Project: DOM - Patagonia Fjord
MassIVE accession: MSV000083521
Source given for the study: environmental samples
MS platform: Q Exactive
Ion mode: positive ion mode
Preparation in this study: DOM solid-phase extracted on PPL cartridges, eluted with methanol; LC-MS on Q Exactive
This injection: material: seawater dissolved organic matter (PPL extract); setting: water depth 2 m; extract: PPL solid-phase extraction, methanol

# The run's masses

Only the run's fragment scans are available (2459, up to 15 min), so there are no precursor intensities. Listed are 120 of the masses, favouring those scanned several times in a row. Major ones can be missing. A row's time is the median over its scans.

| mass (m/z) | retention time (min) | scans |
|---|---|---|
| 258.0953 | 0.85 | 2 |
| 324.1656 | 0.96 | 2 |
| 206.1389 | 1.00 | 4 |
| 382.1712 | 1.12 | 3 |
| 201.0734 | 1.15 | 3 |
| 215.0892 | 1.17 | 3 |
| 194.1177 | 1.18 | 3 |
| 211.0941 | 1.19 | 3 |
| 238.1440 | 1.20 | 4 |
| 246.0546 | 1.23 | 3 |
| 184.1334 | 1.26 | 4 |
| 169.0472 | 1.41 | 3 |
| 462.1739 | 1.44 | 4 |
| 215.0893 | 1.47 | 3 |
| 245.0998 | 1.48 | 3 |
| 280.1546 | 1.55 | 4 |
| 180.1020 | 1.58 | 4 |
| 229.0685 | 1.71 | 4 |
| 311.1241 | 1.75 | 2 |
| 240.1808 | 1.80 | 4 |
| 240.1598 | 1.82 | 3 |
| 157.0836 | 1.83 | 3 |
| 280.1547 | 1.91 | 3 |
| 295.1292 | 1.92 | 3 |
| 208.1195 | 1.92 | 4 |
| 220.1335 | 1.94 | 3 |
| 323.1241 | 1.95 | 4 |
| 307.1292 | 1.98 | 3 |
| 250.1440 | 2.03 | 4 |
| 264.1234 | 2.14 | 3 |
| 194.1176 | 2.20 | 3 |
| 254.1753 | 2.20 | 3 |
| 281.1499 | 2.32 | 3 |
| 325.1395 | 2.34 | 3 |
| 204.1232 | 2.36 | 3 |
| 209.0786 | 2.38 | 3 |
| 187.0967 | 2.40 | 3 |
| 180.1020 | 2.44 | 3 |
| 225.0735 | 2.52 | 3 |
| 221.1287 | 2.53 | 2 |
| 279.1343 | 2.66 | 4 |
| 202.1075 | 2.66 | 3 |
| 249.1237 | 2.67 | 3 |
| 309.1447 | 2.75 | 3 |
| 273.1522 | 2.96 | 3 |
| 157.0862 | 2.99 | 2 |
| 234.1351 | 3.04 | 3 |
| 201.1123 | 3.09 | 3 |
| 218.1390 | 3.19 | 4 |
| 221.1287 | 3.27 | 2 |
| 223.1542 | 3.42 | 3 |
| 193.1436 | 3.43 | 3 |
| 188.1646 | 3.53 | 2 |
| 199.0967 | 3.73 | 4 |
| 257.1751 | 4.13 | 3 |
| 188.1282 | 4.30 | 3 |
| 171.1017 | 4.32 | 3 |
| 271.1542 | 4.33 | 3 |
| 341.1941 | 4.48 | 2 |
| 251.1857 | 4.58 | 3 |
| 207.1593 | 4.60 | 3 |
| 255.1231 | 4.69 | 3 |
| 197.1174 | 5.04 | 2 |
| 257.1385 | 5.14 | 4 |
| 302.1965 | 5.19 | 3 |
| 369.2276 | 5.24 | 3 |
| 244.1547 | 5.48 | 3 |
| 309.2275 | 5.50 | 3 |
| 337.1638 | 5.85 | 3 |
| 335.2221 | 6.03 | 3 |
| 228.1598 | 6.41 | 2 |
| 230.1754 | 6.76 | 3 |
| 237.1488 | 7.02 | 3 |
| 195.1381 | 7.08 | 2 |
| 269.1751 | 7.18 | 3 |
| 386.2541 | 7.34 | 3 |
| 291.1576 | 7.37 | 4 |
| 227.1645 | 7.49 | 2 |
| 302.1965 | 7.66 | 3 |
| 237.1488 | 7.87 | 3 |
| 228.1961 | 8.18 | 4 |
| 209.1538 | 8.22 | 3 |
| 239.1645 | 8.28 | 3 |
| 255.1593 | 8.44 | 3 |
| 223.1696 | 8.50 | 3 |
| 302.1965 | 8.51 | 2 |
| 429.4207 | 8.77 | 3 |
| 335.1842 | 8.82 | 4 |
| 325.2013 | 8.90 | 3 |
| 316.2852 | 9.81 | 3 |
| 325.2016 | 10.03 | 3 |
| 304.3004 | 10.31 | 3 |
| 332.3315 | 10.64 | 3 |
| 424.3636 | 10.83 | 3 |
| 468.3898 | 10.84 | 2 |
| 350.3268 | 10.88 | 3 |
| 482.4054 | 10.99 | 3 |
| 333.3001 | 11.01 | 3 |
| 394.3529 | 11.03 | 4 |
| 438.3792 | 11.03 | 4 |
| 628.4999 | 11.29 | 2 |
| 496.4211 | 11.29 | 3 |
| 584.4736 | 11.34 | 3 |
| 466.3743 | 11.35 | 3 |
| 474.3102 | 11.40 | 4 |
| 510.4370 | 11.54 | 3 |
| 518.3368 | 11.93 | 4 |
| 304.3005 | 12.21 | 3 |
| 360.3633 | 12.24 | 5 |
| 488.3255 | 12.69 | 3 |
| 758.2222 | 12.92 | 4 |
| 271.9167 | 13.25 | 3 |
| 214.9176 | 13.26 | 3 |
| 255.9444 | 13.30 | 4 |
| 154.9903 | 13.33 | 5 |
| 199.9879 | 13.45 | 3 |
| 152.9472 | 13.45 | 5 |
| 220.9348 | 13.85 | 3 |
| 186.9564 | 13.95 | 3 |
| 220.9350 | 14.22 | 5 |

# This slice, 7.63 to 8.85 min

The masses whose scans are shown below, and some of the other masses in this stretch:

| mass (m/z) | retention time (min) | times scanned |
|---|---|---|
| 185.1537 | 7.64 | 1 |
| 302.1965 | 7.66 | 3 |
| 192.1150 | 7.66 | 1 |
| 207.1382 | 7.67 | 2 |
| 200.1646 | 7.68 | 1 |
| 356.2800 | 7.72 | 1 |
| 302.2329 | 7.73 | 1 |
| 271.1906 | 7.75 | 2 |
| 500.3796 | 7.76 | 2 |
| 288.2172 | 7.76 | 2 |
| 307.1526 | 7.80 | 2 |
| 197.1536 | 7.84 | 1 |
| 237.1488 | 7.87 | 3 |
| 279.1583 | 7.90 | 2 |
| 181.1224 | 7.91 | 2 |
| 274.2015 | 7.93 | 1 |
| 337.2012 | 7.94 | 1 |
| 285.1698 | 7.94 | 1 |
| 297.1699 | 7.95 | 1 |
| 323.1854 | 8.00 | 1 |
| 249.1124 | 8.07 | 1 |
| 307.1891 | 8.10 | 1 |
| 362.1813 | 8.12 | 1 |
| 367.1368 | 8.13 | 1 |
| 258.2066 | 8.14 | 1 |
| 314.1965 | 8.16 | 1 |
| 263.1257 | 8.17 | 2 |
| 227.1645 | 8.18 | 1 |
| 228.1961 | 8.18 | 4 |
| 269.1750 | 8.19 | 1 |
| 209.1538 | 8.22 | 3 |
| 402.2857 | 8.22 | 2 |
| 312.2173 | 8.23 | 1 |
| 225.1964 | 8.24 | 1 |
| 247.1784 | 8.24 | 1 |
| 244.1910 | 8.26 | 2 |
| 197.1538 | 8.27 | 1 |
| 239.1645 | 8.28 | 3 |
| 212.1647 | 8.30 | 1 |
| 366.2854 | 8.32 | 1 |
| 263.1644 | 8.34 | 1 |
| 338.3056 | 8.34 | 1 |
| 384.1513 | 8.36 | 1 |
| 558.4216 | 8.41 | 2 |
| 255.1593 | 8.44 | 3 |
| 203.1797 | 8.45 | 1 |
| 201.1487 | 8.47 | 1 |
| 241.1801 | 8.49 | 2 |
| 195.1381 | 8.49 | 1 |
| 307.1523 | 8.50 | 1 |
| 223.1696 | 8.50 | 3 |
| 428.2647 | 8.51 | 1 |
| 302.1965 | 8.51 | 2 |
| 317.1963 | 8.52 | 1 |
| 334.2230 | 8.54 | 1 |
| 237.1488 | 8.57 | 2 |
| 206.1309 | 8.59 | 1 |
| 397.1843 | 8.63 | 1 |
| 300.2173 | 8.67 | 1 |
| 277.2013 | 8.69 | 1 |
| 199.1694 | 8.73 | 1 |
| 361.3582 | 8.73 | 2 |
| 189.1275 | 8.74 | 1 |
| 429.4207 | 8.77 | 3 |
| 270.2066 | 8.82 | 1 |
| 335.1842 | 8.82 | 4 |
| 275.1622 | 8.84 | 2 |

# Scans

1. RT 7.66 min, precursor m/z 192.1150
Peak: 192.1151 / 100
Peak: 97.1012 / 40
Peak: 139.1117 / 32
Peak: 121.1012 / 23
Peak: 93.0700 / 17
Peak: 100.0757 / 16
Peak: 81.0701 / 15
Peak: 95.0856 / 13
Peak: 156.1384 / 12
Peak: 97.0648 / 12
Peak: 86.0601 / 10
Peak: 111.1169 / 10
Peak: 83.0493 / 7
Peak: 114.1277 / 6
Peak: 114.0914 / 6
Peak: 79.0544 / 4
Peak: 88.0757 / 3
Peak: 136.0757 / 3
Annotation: C9H19ClNO+; most likely C9H18ClNO as [M+H]+. No structure assigned. Estimated probability 0.78.
Possible structures for C9H18ClNO [M+H]+ (probability):
- 9-chlorononanamide, NC(=O)CCCCCCCCCl: 0.44
- none of these: 0.56
Assigned peaks:
- 79.0544 = C6H7+
- 81.0701 = C6H9+
- 83.0493 = C5H7O+
- 86.0601 = C4H8NO+ (loss of C5H11Cl)
- 88.0757 = C4H10NO+ (loss of C5H9Cl)
- 93.0700 = C7H9+
- 95.0856 = C7H11+
- 97.0648 = C6H9O+
- 97.1012 = C7H13+ (loss of C2H6ClNO)
- 100.0757 = C5H10NO+ (loss of C4H9Cl)
- 111.1169 = C8H15+ (loss of CH4ClNO)
- 114.0914 = C6H12NO+ (loss of C3H7Cl)
- 114.1277 = C7H16N+ (loss of C2H3ClO)
- 156.1384 = C9H18NO+ (loss of HCl)
- 192.1151 = C9H19ClNO+ (precursor)

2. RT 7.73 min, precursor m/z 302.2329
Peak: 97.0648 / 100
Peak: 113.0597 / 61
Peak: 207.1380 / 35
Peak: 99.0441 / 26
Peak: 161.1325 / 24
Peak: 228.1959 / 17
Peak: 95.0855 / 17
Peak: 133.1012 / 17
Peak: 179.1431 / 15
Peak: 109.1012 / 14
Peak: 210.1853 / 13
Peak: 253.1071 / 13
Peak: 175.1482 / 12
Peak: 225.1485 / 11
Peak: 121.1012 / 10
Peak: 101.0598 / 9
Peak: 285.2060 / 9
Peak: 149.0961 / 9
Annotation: C16H32NO4+; most likely C16H28O4 as [M+NH4]+. No structure assigned. Estimated probability 0.88.
Assigned peaks:
- 95.0855 = C7H11+
- 97.0648 = C6H9O+
- 99.0441 = C5H7O2+
- 101.0598 = C5H9O2+
- 109.1012 = C8H13+ (loss of C8H19NO4)
- 113.0597 = C6H9O2+ (loss of C10H23NO2)
- 149.0961 = C10H13O+
- 161.1325 = C12H17+
- 175.1482 = C13H19+
- 207.1380 = C13H19O2+
- 210.1853 = C13H24NO+ (loss of C3H8O3)
- 225.1485 = C13H21O3+
- 228.1959 = C13H26NO2+ (loss of C3H6O2)
- 285.2060 = C16H29O4+ (loss of NH3)

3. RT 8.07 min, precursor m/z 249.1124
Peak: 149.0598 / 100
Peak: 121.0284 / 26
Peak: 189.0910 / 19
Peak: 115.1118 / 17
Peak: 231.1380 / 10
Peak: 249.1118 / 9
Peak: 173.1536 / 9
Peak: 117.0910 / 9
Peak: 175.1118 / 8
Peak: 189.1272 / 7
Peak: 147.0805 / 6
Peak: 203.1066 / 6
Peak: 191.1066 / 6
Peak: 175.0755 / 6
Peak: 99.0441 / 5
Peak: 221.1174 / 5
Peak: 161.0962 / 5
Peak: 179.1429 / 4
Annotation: Composition C14H17O4+; not identified further. Estimated probability 1.00.
Assigned peaks:
- 99.0441 = C5H7O2+ (loss of C9H10O2)
- 117.0910 = C6H13O2+ (loss of C8H4O2)
- 121.0284 = C7H5O2+ (loss of C7H12O2)
- 147.0805 = C10H11O+ (loss of C4H6O3)
- 149.0598 = C9H9O2+ (loss of C5H8O2)
- 161.0962 = C11H13O+ (loss of C3H4O3)
- 175.0755 = C11H11O2+ (loss of C3H6O2)
- 175.1118 = C12H15O+ (loss of C2H2O3)
- 189.0910 = C12H13O2+ (loss of C2H4O2)
- 191.1066 = C12H15O2+ (loss of C2H2O2)
- 203.1066 = C13H15O2+ (loss of CH2O2)
- 221.1174 = C13H17O3+ (loss of CO)
- 249.1118 = C14H17O4+ (precursor)

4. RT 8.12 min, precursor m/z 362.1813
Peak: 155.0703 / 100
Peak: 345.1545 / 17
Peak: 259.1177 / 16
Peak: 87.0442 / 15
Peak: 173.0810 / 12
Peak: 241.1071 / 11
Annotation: [M+NH4]+ of C16H24O8; best candidate, uncertain: CC1CC(=O)OC(C)CC(=O)OC(C)CC(=O)OC(C)CC(=O)O1. Estimated probability 0.60.
Possible structures for C16H24O8 [M+NH4]+ (probability):
- CC1CC(=O)OC(C)CC(=O)OC(C)CC(=O)OC(C)CC(=O)O1: 0.60
- none of these: 0.40
Assigned peaks:
- 87.0442 = C4H7O2+
- 155.0703 = C8H11O3+
- 173.0810 = C8H13O4+ (loss of C8H15NO4)
- 241.1071 = C12H17O5+ (loss of C4H11NO3)
- 259.1177 = C12H19O6+ (loss of C4H9NO2)
- 345.1545 = C16H25O8+ (loss of NH3)

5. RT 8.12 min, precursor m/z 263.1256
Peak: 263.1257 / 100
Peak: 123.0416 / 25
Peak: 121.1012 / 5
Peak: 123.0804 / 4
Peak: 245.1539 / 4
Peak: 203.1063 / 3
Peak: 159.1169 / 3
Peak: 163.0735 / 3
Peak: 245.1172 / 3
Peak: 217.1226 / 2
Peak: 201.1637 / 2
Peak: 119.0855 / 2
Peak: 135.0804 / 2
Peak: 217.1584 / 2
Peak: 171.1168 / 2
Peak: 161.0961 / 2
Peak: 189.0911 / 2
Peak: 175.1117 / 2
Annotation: C13H20NaO4+; most likely C13H20O4 as [M+Na]+. No structure assigned. Estimated probability 0.92.
Assigned peaks:
- 119.0855 = C9H11+ (loss of C4H9NaO4)
- 123.0416 = C5H8NaO2+ (loss of C8H12O2)
- 159.1169 = C12H15+
- 161.0961 = C11H13O+
- 163.0735 = C8H12NaO2+ (loss of C5H8O2)
- 171.1168 = C13H15+
- 175.1117 = C12H15O+
- 189.0911 = C12H13O2+
- 203.1063 = C13H15O2+
- 263.1257 = C13H20NaO4+ (precursor)

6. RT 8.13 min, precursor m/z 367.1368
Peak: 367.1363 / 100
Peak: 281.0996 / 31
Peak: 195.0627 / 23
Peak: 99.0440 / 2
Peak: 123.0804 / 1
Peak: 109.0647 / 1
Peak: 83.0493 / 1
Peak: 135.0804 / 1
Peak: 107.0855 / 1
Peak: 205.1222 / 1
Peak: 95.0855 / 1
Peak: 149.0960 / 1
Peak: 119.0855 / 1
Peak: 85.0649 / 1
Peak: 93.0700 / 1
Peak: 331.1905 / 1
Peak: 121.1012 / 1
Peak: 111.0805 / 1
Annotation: Elutes with scan 4, and the two masses fit one molecule, C16H24O8, as [M+NH4]+ there and [M+Na]+ here. That would make the ion C16H24NaO8+.
Assigned peaks:
- 99.0440 = C5H7O2+
- 109.0647 = C7H9O+
- 195.0627 = C8H12NaO4+ (loss of C8H12O4)
- 281.0996 = C12H18NaO6+ (loss of C4H6O2)
- 367.1363 = C16H24NaO8+ (precursor)

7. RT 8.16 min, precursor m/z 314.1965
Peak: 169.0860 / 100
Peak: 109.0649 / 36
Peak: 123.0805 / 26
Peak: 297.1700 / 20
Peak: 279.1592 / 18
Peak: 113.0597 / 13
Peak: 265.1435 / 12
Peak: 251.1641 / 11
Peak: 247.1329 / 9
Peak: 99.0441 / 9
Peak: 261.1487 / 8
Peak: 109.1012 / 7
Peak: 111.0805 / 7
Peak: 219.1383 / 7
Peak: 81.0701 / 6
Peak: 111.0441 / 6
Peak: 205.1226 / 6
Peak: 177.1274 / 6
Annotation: C16H28NO5+; most likely C16H24O5 as [M+NH4]+. No structure assigned. Estimated probability 0.99.
Assigned peaks:
- 81.0701 = C6H9+
- 99.0441 = C5H7O2+
- 109.0649 = C7H9O+
- 109.1012 = C8H13+
- 111.0441 = C6H7O2+
- 111.0805 = C7H11O+
- 113.0597 = C6H9O2+
- 169.0860 = C9H13O3+ (loss of C7H15NO2)
- 177.1274 = C12H17O+ (loss of C4H11NO4)
- 205.1226 = C13H17O2+
- 219.1383 = C14H19O2+
- 247.1329 = C15H19O3+
- 251.1641 = C15H23O3+ (loss of CH5NO2)
- 261.1487 = C16H21O3+ (loss of 2 H2O + NH3)
- 265.1435 = C15H21O4+
- 279.1592 = C16H23O4+ (loss of H2O + NH3)
- 297.1700 = C16H25O5+ (loss of NH3)

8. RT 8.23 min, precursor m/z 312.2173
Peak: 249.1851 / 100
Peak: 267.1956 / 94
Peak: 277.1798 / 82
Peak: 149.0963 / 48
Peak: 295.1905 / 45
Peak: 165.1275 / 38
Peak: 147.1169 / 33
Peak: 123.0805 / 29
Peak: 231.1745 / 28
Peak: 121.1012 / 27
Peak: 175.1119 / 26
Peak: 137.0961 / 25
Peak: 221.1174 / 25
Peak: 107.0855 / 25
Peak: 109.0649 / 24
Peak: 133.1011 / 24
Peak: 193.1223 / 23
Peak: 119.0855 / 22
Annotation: C17H30NO4+; most likely C17H26O4 as [M+NH4]+. No structure assigned. Estimated probability 0.95.
Assigned peaks:
- 107.0855 = C8H11+
- 109.0649 = C7H9O+
- 119.0855 = C9H11+ (loss of C8H19NO4)
- 137.0961 = C9H13O+ (loss of C8H17NO3)
- 147.1169 = C11H15+ (loss of C6H15NO4)
- 149.0963 = C10H13O+ (loss of C7H17NO3)
- 165.1275 = C11H17O+ (loss of C6H13NO3)
- 193.1223 = C12H17O2+ (loss of C5H13NO2)
- 231.1745 = C16H23O+
- 249.1851 = C16H25O2+ (loss of CH5NO2)
- 267.1956 = C16H27O3+ (loss of CH3NO)
- 277.1798 = C17H25O3+ (loss of H2O + NH3)
- 295.1905 = C17H27O4+ (loss of NH3)

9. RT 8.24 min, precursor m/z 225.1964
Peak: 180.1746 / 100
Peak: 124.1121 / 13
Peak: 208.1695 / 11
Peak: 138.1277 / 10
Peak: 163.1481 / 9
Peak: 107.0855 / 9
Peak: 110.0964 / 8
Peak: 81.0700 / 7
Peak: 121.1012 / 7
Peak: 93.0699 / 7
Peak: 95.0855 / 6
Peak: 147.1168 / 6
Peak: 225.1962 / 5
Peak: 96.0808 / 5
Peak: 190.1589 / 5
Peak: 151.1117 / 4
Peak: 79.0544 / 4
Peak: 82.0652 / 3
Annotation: Composition C13H25N2O+; not identified further. Estimated probability 0.98.
Assigned peaks:
- 81.0700 = C6H9+ (loss of C7H16N2O)
- 93.0699 = C7H9+ (loss of C6H16N2O)
- 95.0855 = C7H11+ (loss of C6H14N2O)
- 96.0808 = C6H10N+ (loss of C7H15NO)
- 107.0855 = C8H11+ (loss of C5H14N2O)
- 110.0964 = C7H12N+ (loss of C6H13NO)
- 124.1121 = C8H14N+ (loss of C5H11NO)
- 138.1277 = C9H16N+ (loss of C4H9NO)
- 147.1168 = C11H15+
- 151.1117 = C10H15O+ (loss of C3H10N2)
- 163.1481 = C12H19+ (loss of CH6N2O)
- 180.1746 = C12H22N+ (loss of CH3NO)
- 190.1589 = C13H20N+ (loss of H2O + NH3)
- 208.1695 = C13H22NO+ (loss of NH3)
- 225.1962 = C13H25N2O+ (precursor)

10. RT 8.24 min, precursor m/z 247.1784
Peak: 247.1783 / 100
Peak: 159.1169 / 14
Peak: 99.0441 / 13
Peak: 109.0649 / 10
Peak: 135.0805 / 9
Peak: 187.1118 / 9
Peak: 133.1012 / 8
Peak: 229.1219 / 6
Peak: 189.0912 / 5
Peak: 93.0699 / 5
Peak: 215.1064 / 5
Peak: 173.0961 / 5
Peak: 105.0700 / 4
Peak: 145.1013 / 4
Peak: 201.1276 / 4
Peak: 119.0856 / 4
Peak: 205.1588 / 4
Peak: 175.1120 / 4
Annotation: Composition C13H24N2NaO+; not identified further. This ion alone may not settle the call. Estimated probability 0.96.
Assigned peaks:
- 93.0699 = C7H9+ (loss of C6H15N2NaO)
- 105.0700 = C8H9+
- 109.0649 = C7H9O+ (loss of C6H15N2Na)
- 119.0856 = C9H11+
- 145.1013 = C11H13+
- 159.1169 = C12H15+
- 247.1783 = C13H24N2NaO+ (precursor)

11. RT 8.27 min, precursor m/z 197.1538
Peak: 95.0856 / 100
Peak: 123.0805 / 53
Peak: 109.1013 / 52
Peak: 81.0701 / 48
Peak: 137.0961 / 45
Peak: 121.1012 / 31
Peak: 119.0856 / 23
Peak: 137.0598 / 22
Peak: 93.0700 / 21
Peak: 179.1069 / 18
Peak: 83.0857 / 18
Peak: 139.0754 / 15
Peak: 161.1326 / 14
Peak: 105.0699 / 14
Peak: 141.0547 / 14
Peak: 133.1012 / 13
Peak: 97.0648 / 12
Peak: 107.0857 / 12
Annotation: Composition C12H21O2+; not identified further. Estimated probability 1.00.
Assigned peaks:
- 81.0701 = C6H9+ (loss of C6H12O2)
- 83.0857 = C6H11+ (loss of C6H10O2)
- 93.0700 = C7H9+ (loss of C5H12O2)
- 95.0856 = C7H11+ (loss of C5H10O2)
- 97.0648 = C6H9O+ (loss of C6H12O)
- 105.0699 = C8H9+
- 107.0857 = C8H11+ (loss of C4H10O2)
- 109.1013 = C8H13+ (loss of C4H8O2)
- 119.0856 = C9H11+
- 137.0961 = C9H13O+ (loss of C3H8O)
- 139.0754 = C8H11O2+ (loss of C4H10)
- 161.1326 = C12H17+ (loss of 2 H2O)

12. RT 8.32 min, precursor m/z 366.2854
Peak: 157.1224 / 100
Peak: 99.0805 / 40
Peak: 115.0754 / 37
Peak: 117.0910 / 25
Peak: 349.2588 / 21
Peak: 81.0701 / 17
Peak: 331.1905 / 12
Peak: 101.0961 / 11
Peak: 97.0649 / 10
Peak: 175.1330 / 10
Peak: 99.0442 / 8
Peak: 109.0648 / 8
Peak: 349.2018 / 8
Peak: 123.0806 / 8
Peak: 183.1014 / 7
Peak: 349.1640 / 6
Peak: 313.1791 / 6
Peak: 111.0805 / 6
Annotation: C18H40NO6+; most likely C18H36O6 as [M+NH4]+. No structure assigned. Estimated probability 0.90.
Possible structures for C18H36O6 [M+NH4]+ (probability):
- CC1COC(C)COC(C)COC(C)COC(C)COC(C)CO1: 0.07
- 1,5,9,13,17,21-hexaoxacyclotetracosane, C1COCCCOCCCOCCCOCCCOCCCOC1: 0.04
- C=CCOCC(C)OCC(C)OCC(C)OCC(C)OCC(C)O: 0.04
- none of these: 0.85
Assigned peaks:
- 81.0701 = C6H9+
- 97.0649 = C6H9O+
- 99.0442 = C5H7O2+
- 99.0805 = C6H11O+
- 101.0961 = C6H13O+
- 109.0648 = C7H9O+
- 111.0805 = C7H11O+
- 115.0754 = C6H11O2+
- 117.0910 = C6H13O2+
- 157.1224 = C9H17O2+
- 175.1330 = C9H19O3+ (loss of C9H21NO3)
- 183.1014 = C10H15O3+
- 349.2588 = C18H37O6+ (loss of NH3)

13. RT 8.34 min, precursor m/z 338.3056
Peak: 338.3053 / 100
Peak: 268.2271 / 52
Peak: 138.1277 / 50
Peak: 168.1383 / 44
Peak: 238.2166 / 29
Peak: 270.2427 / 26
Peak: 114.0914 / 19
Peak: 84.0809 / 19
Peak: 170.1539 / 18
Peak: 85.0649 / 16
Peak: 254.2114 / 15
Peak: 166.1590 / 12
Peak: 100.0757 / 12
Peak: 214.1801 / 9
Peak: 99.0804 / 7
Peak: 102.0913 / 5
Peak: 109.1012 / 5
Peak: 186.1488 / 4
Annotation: Composition C21H40NO2+; not identified further. Estimated probability 0.92.
Assigned peaks:
- 84.0809 = C5H10N+
- 85.0649 = C5H9O+
- 99.0804 = C6H11O+
- 100.0757 = C5H10NO+
- 102.0913 = C5H12NO+
- 109.1012 = C8H13+
- 114.0914 = C6H12NO+
- 138.1277 = C9H16N+
- 166.1590 = C11H20N+ (loss of C10H20O2)
- 168.1383 = C10H18NO+ (loss of C11H22O)
- 170.1539 = C10H20NO+ (loss of C11H20O)
- 186.1488 = C10H20NO2+ (loss of C11H20)
- 214.1801 = C12H24NO2+ (loss of C9H16)
- 238.2166 = C15H28NO+ (loss of C6H12O)
- 254.2114 = C15H28NO2+ (loss of C6H12)
- 268.2271 = C16H30NO2+ (loss of C5H10)
- 270.2427 = C16H32NO2+ (loss of C5H8)
- 338.3053 = C21H40NO2+ (precursor)

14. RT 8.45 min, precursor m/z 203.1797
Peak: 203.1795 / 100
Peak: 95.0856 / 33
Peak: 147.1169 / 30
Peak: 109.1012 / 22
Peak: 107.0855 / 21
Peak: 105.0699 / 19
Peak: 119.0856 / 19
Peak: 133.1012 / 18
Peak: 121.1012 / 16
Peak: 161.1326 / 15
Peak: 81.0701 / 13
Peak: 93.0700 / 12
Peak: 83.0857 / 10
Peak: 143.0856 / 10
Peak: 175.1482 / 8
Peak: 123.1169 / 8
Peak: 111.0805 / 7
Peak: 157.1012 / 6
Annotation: Composition C15H23+; not identified further. Estimated probability 1.00.
Assigned peaks:
- 81.0701 = C6H9+ (loss of C9H14)
- 83.0857 = C6H11+ (loss of C9H12)
- 93.0700 = C7H9+ (loss of C8H14)
- 95.0856 = C7H11+ (loss of C8H12)
- 105.0699 = C8H9+ (loss of C7H14)
- 107.0855 = C8H11+ (loss of C7H12)
- 109.1012 = C8H13+ (loss of C7H10)
- 119.0856 = C9H11+ (loss of C6H12)
- 123.1169 = C9H15+ (loss of C6H8)
- 147.1169 = C11H15+ (loss of C4H8)
- 161.1326 = C12H17+ (loss of C3H6)
- 175.1482 = C13H19+ (loss of C2H4)
- 203.1795 = C15H23+ (precursor)

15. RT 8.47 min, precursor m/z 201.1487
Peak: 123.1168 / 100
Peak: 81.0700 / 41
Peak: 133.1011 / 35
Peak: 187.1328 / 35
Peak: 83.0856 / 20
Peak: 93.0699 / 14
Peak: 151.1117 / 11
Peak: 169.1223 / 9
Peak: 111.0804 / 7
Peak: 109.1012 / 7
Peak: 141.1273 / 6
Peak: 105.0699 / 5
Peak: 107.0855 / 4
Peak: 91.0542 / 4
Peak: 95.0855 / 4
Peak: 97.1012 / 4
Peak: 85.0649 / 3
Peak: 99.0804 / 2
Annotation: Composition C11H21O3+; not identified further. Estimated probability 1.00.
Assigned peaks:
- 81.0700 = C6H9+ (loss of C5H12O3)
- 83.0856 = C6H11+ (loss of C5H10O3)
- 93.0699 = C7H9+
- 105.0699 = C8H9+
- 107.0855 = C8H11+
- 109.1012 = C8H13+ (loss of C3H8O3)
- 111.0804 = C7H11O+ (loss of C4H10O2)
- 123.1168 = C9H15+ (loss of C2H6O3)
- 141.1273 = C9H17O+ (loss of C2H4O2)
- 151.1117 = C10H15O+
- 169.1223 = C10H17O2+ (loss of CH4O)
- 187.1328 = C10H19O3+ (loss of CH2)

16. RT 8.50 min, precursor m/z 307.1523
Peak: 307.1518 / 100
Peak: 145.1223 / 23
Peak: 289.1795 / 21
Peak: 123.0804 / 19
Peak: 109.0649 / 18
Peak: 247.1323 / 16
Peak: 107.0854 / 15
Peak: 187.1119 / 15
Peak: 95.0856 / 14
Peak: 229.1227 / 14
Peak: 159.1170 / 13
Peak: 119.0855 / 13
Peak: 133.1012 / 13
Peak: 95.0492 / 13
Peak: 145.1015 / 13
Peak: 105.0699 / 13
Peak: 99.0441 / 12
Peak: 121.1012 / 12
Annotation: C15H24NaO5+; most likely C15H24O5 as [M+Na]+. No structure assigned. Estimated probability 0.95.
Assigned peaks:
- 95.0492 = C6H7O+
- 95.0856 = C7H11+
- 99.0441 = C5H7O2+
- 105.0699 = C8H9+
- 107.0854 = C8H11+
- 109.0649 = C7H9O+ (loss of C8H15NaO4)
- 119.0855 = C9H11+ (loss of C6H13NaO5)
- 145.1015 = C11H13+
- 145.1223 = C8H17O2+ (loss of C7H7NaO3)
- 159.1170 = C12H15+
- 187.1119 = C13H15O+
- 229.1227 = C15H17O2+
- 247.1323 = C15H19O3+
- 307.1518 = C15H24NaO5+ (precursor)

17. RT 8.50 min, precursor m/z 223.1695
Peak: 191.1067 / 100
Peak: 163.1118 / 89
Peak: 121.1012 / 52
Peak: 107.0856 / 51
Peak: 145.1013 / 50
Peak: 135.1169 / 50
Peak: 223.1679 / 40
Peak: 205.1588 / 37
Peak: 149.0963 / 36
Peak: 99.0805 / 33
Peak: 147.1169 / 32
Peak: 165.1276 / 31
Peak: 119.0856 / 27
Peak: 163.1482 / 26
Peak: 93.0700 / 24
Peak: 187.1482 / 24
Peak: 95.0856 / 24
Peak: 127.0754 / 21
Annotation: C14H23O2+; most likely C14H22O2 as [M+H]+. No structure assigned. Estimated probability 0.86.
Assigned peaks:
- 93.0700 = C7H9+ (loss of C7H14O2)
- 95.0856 = C7H11+ (loss of C7H12O2)
- 99.0805 = C6H11O+ (loss of C8H12O)
- 107.0856 = C8H11+ (loss of C6H12O2)
- 119.0856 = C9H11+ (loss of C5H12O2)
- 127.0754 = C7H11O2+ (loss of C7H12)
- 135.1169 = C10H15+ (loss of C4H8O2)
- 145.1013 = C11H13+
- 147.1169 = C11H15+ (loss of C3H8O2)
- 149.0963 = C10H13O+ (loss of C4H10O)
- 163.1118 = C11H15O+ (loss of C3H8O)
- 163.1482 = C12H19+ (loss of C2H4O2)
- 165.1276 = C11H17O+ (loss of C3H6O)
- 187.1482 = C14H19+ (loss of 2 H2O)
- 205.1588 = C14H21O+ (loss of H2O)
- 223.1679 = C14H23O2+ (precursor)

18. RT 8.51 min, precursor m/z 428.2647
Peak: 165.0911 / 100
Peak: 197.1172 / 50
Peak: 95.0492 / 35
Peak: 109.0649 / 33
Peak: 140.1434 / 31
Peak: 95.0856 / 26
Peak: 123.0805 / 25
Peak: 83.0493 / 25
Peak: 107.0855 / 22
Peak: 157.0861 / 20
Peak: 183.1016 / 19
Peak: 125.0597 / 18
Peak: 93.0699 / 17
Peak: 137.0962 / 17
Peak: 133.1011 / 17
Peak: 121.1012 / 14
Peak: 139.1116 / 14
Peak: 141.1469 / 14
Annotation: C22H38NO7+; most likely C22H37NO7 as [M+H]+. No structure assigned. Estimated probability 0.85.
Assigned peaks:
- 83.0493 = C5H7O+
- 93.0699 = C7H9+
- 95.0492 = C6H7O+
- 95.0856 = C7H11+
- 107.0855 = C8H11+
- 109.0649 = C7H9O+
- 125.0597 = C7H9O2+
- 137.0962 = C9H13O+
- 139.1116 = C9H15O+
- 140.1434 = C9H18N+
- 157.0861 = C8H13O3+
- 165.0911 = C10H13O2+
- 183.1016 = C10H15O3+
- 197.1172 = C11H17O3+

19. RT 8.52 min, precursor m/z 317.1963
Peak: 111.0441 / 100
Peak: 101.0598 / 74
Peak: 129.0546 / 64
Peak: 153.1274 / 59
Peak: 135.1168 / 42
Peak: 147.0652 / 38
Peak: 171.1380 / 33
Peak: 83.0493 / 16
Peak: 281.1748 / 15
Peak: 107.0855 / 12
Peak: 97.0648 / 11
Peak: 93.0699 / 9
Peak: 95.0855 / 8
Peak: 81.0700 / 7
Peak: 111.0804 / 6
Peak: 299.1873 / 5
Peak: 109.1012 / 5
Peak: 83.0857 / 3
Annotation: C16H29O6+; most likely C16H28O6 as [M+H]+. No structure assigned. Estimated probability 0.96.
Assigned peaks:
- 81.0700 = C6H9+
- 83.0493 = C5H7O+
- 93.0699 = C7H9+
- 95.0855 = C7H11+
- 97.0648 = C6H9O+
- 101.0598 = C5H9O2+
- 107.0855 = C8H11+
- 109.1012 = C8H13+
- 111.0441 = C6H7O2+
- 111.0804 = C7H11O+
- 129.0546 = C6H9O3+ (loss of C10H20O3)
- 135.1168 = C10H15+ (loss of C6H14O6)
- 147.0652 = C6H11O4+ (loss of C10H18O2)
- 153.1274 = C10H17O+ (loss of C6H12O5)
- 171.1380 = C10H19O2+ (loss of C6H10O4)
- 281.1748 = C16H25O4+ (loss of 2 H2O)

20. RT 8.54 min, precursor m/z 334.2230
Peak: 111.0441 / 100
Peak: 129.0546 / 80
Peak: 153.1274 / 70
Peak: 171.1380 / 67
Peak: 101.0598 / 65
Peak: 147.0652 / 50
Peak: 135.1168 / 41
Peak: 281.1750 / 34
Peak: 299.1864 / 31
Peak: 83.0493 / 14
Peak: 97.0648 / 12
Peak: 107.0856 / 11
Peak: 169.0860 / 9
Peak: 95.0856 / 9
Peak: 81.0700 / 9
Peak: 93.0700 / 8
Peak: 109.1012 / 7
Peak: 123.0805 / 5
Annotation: Comes out with scan 19, and the two masses fit one molecule, C16H28O6, as [M+H]+ there and [M+NH4]+ here. So this ion is probably C16H32NO6+.
Possible structures for C16H28O6 [M+NH4]+ (probability):
- O=C(O)CCCCCCCCCOC(=O)CCCCC(=O)O (in silico): 0.17
- none of these: 0.83
Assigned peaks:
- 81.0700 = C6H9+
- 83.0493 = C5H7O+
- 93.0700 = C7H9+
- 95.0856 = C7H11+
- 97.0648 = C6H9O+
- 101.0598 = C5H9O2+
- 107.0856 = C8H11+
- 109.1012 = C8H13+
- 111.0441 = C6H7O2+
- 129.0546 = C6H9O3+
- 135.1168 = C10H15+
- 147.0652 = C6H11O4+ (loss of C10H21NO2)
- 153.1274 = C10H17O+ (loss of C6H15NO5)
- 169.0860 = C9H13O3+
- 171.1380 = C10H19O2+ (loss of C6H13NO4)
- 281.1750 = C16H25O4+ (loss of 2 H2O + NH3)
- 299.1864 = C16H27O5+ (loss of H2O + NH3)

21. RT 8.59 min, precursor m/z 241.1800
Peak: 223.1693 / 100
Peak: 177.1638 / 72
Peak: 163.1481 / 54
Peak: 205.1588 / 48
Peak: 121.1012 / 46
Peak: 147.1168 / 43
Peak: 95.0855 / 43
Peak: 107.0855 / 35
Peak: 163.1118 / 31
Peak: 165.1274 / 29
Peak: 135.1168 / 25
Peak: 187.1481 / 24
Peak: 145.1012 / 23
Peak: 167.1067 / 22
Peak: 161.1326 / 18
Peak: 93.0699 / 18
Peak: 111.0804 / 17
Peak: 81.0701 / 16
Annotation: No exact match. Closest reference: FA 18:2;O ([M+H]+ 297.2424), shifted by -56.0626 (-C4H8). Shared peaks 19, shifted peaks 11. So [M+H]+ of C14H24O3. Treat the relationship as a lead only.
Assigned peaks:
- 81.0701 = C6H9+ (loss of C8H16O3)
- 93.0699 = C7H9+ (loss of C7H16O3)
- 95.0855 = C7H11+ (loss of C7H14O3)
- 107.0855 = C8H11+ (loss of C6H14O3)
- 111.0804 = C7H11O+ (loss of C7H14O2)
- 135.1168 = C10H15+ (loss of C4H10O3)
- 145.1012 = C11H13+
- 147.1168 = C11H15+
- 161.1326 = C12H17+
- 163.1118 = C11H15O+
- 163.1481 = C12H19+ (loss of C2H6O3)
- 165.1274 = C11H17O+ (loss of C3H8O2)
- 167.1067 = C10H15O2+ (loss of C4H10O)
- 177.1638 = C13H21+ (loss of CH2O2 + H2O)
- 187.1481 = C14H19+ (loss of 3 H2O)
- 205.1588 = C14H21O+ (loss of 2 H2O)
- 223.1693 = C14H23O2+ (loss of H2O)

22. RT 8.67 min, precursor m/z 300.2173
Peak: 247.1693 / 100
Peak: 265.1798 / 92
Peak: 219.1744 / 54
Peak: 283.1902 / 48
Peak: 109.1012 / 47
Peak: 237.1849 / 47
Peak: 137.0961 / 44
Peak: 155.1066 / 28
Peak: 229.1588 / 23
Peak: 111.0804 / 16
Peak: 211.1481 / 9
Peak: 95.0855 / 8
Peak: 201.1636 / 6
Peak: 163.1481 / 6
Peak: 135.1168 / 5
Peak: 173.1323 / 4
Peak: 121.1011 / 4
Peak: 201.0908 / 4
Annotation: C16H30NO4+; most likely C16H26O4 as [M+NH4]+. No structure assigned. Estimated probability 0.99.
Assigned peaks:
- 95.0855 = C7H11+
- 109.1012 = C8H13+ (loss of C8H17NO4)
- 111.0804 = C7H11O+ (loss of C9H19NO3)
- 135.1168 = C10H15+ (loss of C6H15NO4)
- 137.0961 = C9H13O+ (loss of C7H17NO3)
- 155.1066 = C9H15O2+ (loss of C7H15NO2)
- 163.1481 = C12H19+ (loss of C4H11NO4)
- 173.1323 = C13H17+
- 201.1636 = C15H21+
- 211.1481 = C16H19+
- 219.1744 = C15H23O+
- 229.1588 = C16H21O+
- 237.1849 = C15H25O2+ (loss of CH5NO2)
- 247.1693 = C16H23O2+ (loss of 2 H2O + NH3)
- 265.1798 = C16H25O3+ (loss of H2O + NH3)
- 283.1902 = C16H27O4+ (loss of NH3)

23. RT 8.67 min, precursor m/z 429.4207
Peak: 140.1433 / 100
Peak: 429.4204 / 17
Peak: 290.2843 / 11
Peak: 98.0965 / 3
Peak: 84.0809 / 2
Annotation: Composition C29H53N2+; not identified further. Estimated probability 0.99.
Assigned peaks:
- 140.1433 = C9H18N+
- 290.2843 = C20H36N+ (loss of C9H17N)
- 429.4204 = C29H53N2+ (precursor)

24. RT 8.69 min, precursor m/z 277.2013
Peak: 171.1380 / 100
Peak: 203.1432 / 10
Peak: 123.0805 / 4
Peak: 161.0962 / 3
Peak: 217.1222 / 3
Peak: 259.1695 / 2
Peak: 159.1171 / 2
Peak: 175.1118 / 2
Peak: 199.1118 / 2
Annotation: C14H29O5+; most likely C14H28O5 as [M+H]+. No structure assigned. Estimated probability 0.96.
Possible structures for C14H28O5 [M+H]+ (probability):
- 2-[2-(2-hydroxyethoxy)ethoxy]ethyl octanoate, CCCCCCCC(=O)OCCOCCOCCO: 0.18
- none of these: 0.82
Assigned peaks:
- 171.1380 = C10H19O2+ (loss of C4H10O3)

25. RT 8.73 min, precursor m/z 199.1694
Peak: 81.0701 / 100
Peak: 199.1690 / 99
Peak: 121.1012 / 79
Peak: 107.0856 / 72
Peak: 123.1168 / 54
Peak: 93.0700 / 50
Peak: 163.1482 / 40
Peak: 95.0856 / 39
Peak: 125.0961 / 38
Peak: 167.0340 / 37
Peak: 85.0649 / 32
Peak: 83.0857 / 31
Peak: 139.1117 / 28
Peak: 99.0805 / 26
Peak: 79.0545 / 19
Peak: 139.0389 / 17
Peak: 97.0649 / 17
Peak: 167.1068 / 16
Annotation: C12H23O2+; most likely C12H22O2 as [M+H]+. No structure assigned. Estimated probability 0.93.
Assigned peaks:
- 79.0545 = C6H7+
- 81.0701 = C6H9+ (loss of C6H14O2)
- 83.0857 = C6H11+ (loss of C6H12O2)
- 85.0649 = C5H9O+ (loss of C7H14O)
- 93.0700 = C7H9+
- 95.0856 = C7H11+ (loss of C5H12O2)
- 97.0649 = C6H9O+ (loss of C6H14O)
- 99.0805 = C6H11O+ (loss of C6H12O)
- 107.0856 = C8H11+
- 123.1168 = C9H15+ (loss of C3H8O2)
- 125.0961 = C8H13O+ (loss of C4H10O)
- 139.1117 = C9H15O+ (loss of C3H8O)
- 163.1482 = C12H19+ (loss of 2 H2O)
- 199.1690 = C12H23O2+ (precursor)

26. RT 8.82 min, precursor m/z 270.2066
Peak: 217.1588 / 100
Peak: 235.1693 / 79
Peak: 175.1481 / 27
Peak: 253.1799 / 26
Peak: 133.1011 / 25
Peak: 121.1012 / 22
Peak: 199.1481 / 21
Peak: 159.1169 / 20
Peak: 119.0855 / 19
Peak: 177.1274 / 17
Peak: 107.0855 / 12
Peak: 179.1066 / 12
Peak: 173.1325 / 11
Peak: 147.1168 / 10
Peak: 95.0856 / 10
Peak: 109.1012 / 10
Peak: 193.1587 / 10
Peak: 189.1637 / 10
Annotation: C15H28NO3+; most likely C15H24O3 as [M+NH4]+. No structure assigned. Estimated probability 1.00.
Assigned peaks:
- 95.0856 = C7H11+ (loss of C8H17NO3)
- 107.0855 = C8H11+ (loss of C7H17NO3)
- 109.1012 = C8H13+ (loss of C7H15NO3)
- 119.0855 = C9H11+
- 147.1168 = C11H15+
- 159.1169 = C12H15+
- 173.1325 = C13H17+
- 175.1481 = C13H19+
- 177.1274 = C12H17O+
- 189.1637 = C14H21+
- 193.1587 = C13H21O+ (loss of C2H7NO2)
- 199.1481 = C15H19+
- 217.1588 = C15H21O+ (loss of 2 H2O + NH3)
- 235.1693 = C15H23O2+ (loss of H2O + NH3)
- 253.1799 = C15H25O3+ (loss of NH3)

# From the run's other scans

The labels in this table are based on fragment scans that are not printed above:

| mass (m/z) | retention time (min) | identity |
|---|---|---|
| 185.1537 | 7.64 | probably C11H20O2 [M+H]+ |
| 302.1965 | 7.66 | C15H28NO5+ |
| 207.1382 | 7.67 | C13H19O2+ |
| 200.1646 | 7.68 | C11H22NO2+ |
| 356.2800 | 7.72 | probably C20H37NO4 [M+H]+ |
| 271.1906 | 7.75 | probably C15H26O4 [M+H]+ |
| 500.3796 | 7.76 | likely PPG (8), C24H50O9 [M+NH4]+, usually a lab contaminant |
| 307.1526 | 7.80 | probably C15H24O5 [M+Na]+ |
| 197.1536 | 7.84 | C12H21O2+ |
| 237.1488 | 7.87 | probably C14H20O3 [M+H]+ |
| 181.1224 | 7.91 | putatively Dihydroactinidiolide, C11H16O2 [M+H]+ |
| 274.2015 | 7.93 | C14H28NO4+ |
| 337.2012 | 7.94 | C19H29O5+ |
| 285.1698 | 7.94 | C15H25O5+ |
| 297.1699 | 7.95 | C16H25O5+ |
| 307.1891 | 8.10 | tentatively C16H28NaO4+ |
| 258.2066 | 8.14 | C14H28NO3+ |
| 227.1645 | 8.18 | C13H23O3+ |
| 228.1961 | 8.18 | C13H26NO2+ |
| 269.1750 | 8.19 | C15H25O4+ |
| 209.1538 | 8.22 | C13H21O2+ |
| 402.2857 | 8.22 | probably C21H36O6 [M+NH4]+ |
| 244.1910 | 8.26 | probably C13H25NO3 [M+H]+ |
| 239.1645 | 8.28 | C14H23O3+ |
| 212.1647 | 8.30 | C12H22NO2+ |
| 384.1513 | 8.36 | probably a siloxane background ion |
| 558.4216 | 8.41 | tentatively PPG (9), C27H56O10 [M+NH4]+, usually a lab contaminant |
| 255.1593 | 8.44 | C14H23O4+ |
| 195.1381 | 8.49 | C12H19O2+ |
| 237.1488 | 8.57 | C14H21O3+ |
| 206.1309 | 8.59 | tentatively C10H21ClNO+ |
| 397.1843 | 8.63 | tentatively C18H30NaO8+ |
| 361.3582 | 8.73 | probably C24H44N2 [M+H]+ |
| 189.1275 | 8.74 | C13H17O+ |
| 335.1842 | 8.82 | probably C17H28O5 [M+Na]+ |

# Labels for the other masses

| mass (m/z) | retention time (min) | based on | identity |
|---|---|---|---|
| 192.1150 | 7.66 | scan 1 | probably C9H18ClNO [M+H]+ |
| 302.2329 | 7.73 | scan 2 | probably C16H28O4 [M+NH4]+ |
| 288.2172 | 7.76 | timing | probably [M+NH4]+ of the molecule that gives 271.1906 (C15H26O4) |
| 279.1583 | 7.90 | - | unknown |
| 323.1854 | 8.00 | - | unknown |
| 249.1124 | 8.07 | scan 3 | C14H17O4+ |
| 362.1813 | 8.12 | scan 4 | tentatively CC1CC(=O)OC(C)CC(=O)OC(C)CC(=O)OC(C)CC(=O)O1, C16H24O8 [M+NH4]+ |
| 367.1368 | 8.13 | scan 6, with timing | probably [M+Na]+ of the molecule that gives 362.1813 (tentatively CC1CC(=O)OC(C)CC(=O)OC(C)CC(=O)OC(C)CC(=O)O1) |
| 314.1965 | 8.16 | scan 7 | probably C16H24O5 [M+NH4]+ |
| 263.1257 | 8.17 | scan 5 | probably C13H20O4 [M+Na]+ |
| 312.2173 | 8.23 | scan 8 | probably C17H26O4 [M+NH4]+ |
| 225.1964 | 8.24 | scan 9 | C13H25N2O+ |
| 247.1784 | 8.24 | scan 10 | probably C13H24N2NaO+ |
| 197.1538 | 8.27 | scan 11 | C12H21O2+ |
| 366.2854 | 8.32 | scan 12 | probably C18H36O6 [M+NH4]+ |
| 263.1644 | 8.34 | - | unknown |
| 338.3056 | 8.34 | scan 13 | C21H40NO2+ |
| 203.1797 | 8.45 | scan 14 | C15H23+ |
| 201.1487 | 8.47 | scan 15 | C11H21O3+ |
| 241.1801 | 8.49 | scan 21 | probably C14H24O3 [M+H]+ |
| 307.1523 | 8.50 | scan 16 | probably C15H24O5 [M+Na]+ |
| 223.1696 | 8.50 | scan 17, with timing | probably [M+H-H2O]+ of the molecule that gives 241.1801 (C14H24O3) |
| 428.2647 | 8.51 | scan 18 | probably C22H37NO7 [M+H]+ |
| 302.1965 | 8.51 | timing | probably [M+NH4]+ of the molecule that gives 307.1523 (C15H24O5) |
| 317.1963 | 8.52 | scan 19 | probably C16H28O6 [M+H]+ |
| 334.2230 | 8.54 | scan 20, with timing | probably [M+NH4]+ of the molecule that gives 317.1963 (C16H28O6) |
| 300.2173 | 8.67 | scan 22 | probably C16H26O4 [M+NH4]+ |
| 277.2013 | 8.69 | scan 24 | probably C14H28O5 [M+H]+ |
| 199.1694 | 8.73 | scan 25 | probably C12H22O2 [M+H]+ |
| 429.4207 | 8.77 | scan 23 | C29H53N2+ |
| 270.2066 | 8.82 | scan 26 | probably C15H24O3 [M+NH4]+ |
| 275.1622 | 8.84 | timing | probably [M+Na]+ of the molecule that gives 270.2066 (C15H24O3) |

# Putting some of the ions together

- At 7.75 min, 2 masses probably come from one molecule, C15H26O4: 271.1906 [M+H]+ and 288.2172 [M+NH4]+.
- At 8.12 min, 2 masses probably come from one molecule, tentatively CC1CC(=O)OC(C)CC(=O)OC(C)CC(=O)OC(C)CC(=O)O1 (C16H24O8): 362.1813 [M+NH4]+ and 367.1368 [M+Na]+.
- At 8.49 min, 2 masses probably come from one molecule, C14H24O3: 241.1801 [M+H]+ and 223.1696 [M+H-H2O]+.
- At 8.50 min, 2 masses probably come from one molecule, C15H24O5: 307.1523 [M+Na]+ and 302.1965 [M+NH4]+.
- At 8.52 min, 2 masses probably come from one molecule, C16H28O6: 317.1963 [M+H]+ and 334.2230 [M+NH4]+.
- At 8.82 min, 2 masses probably come from one molecule, C15H24O3: 270.2066 [M+NH4]+ and 275.1622 [M+Na]+.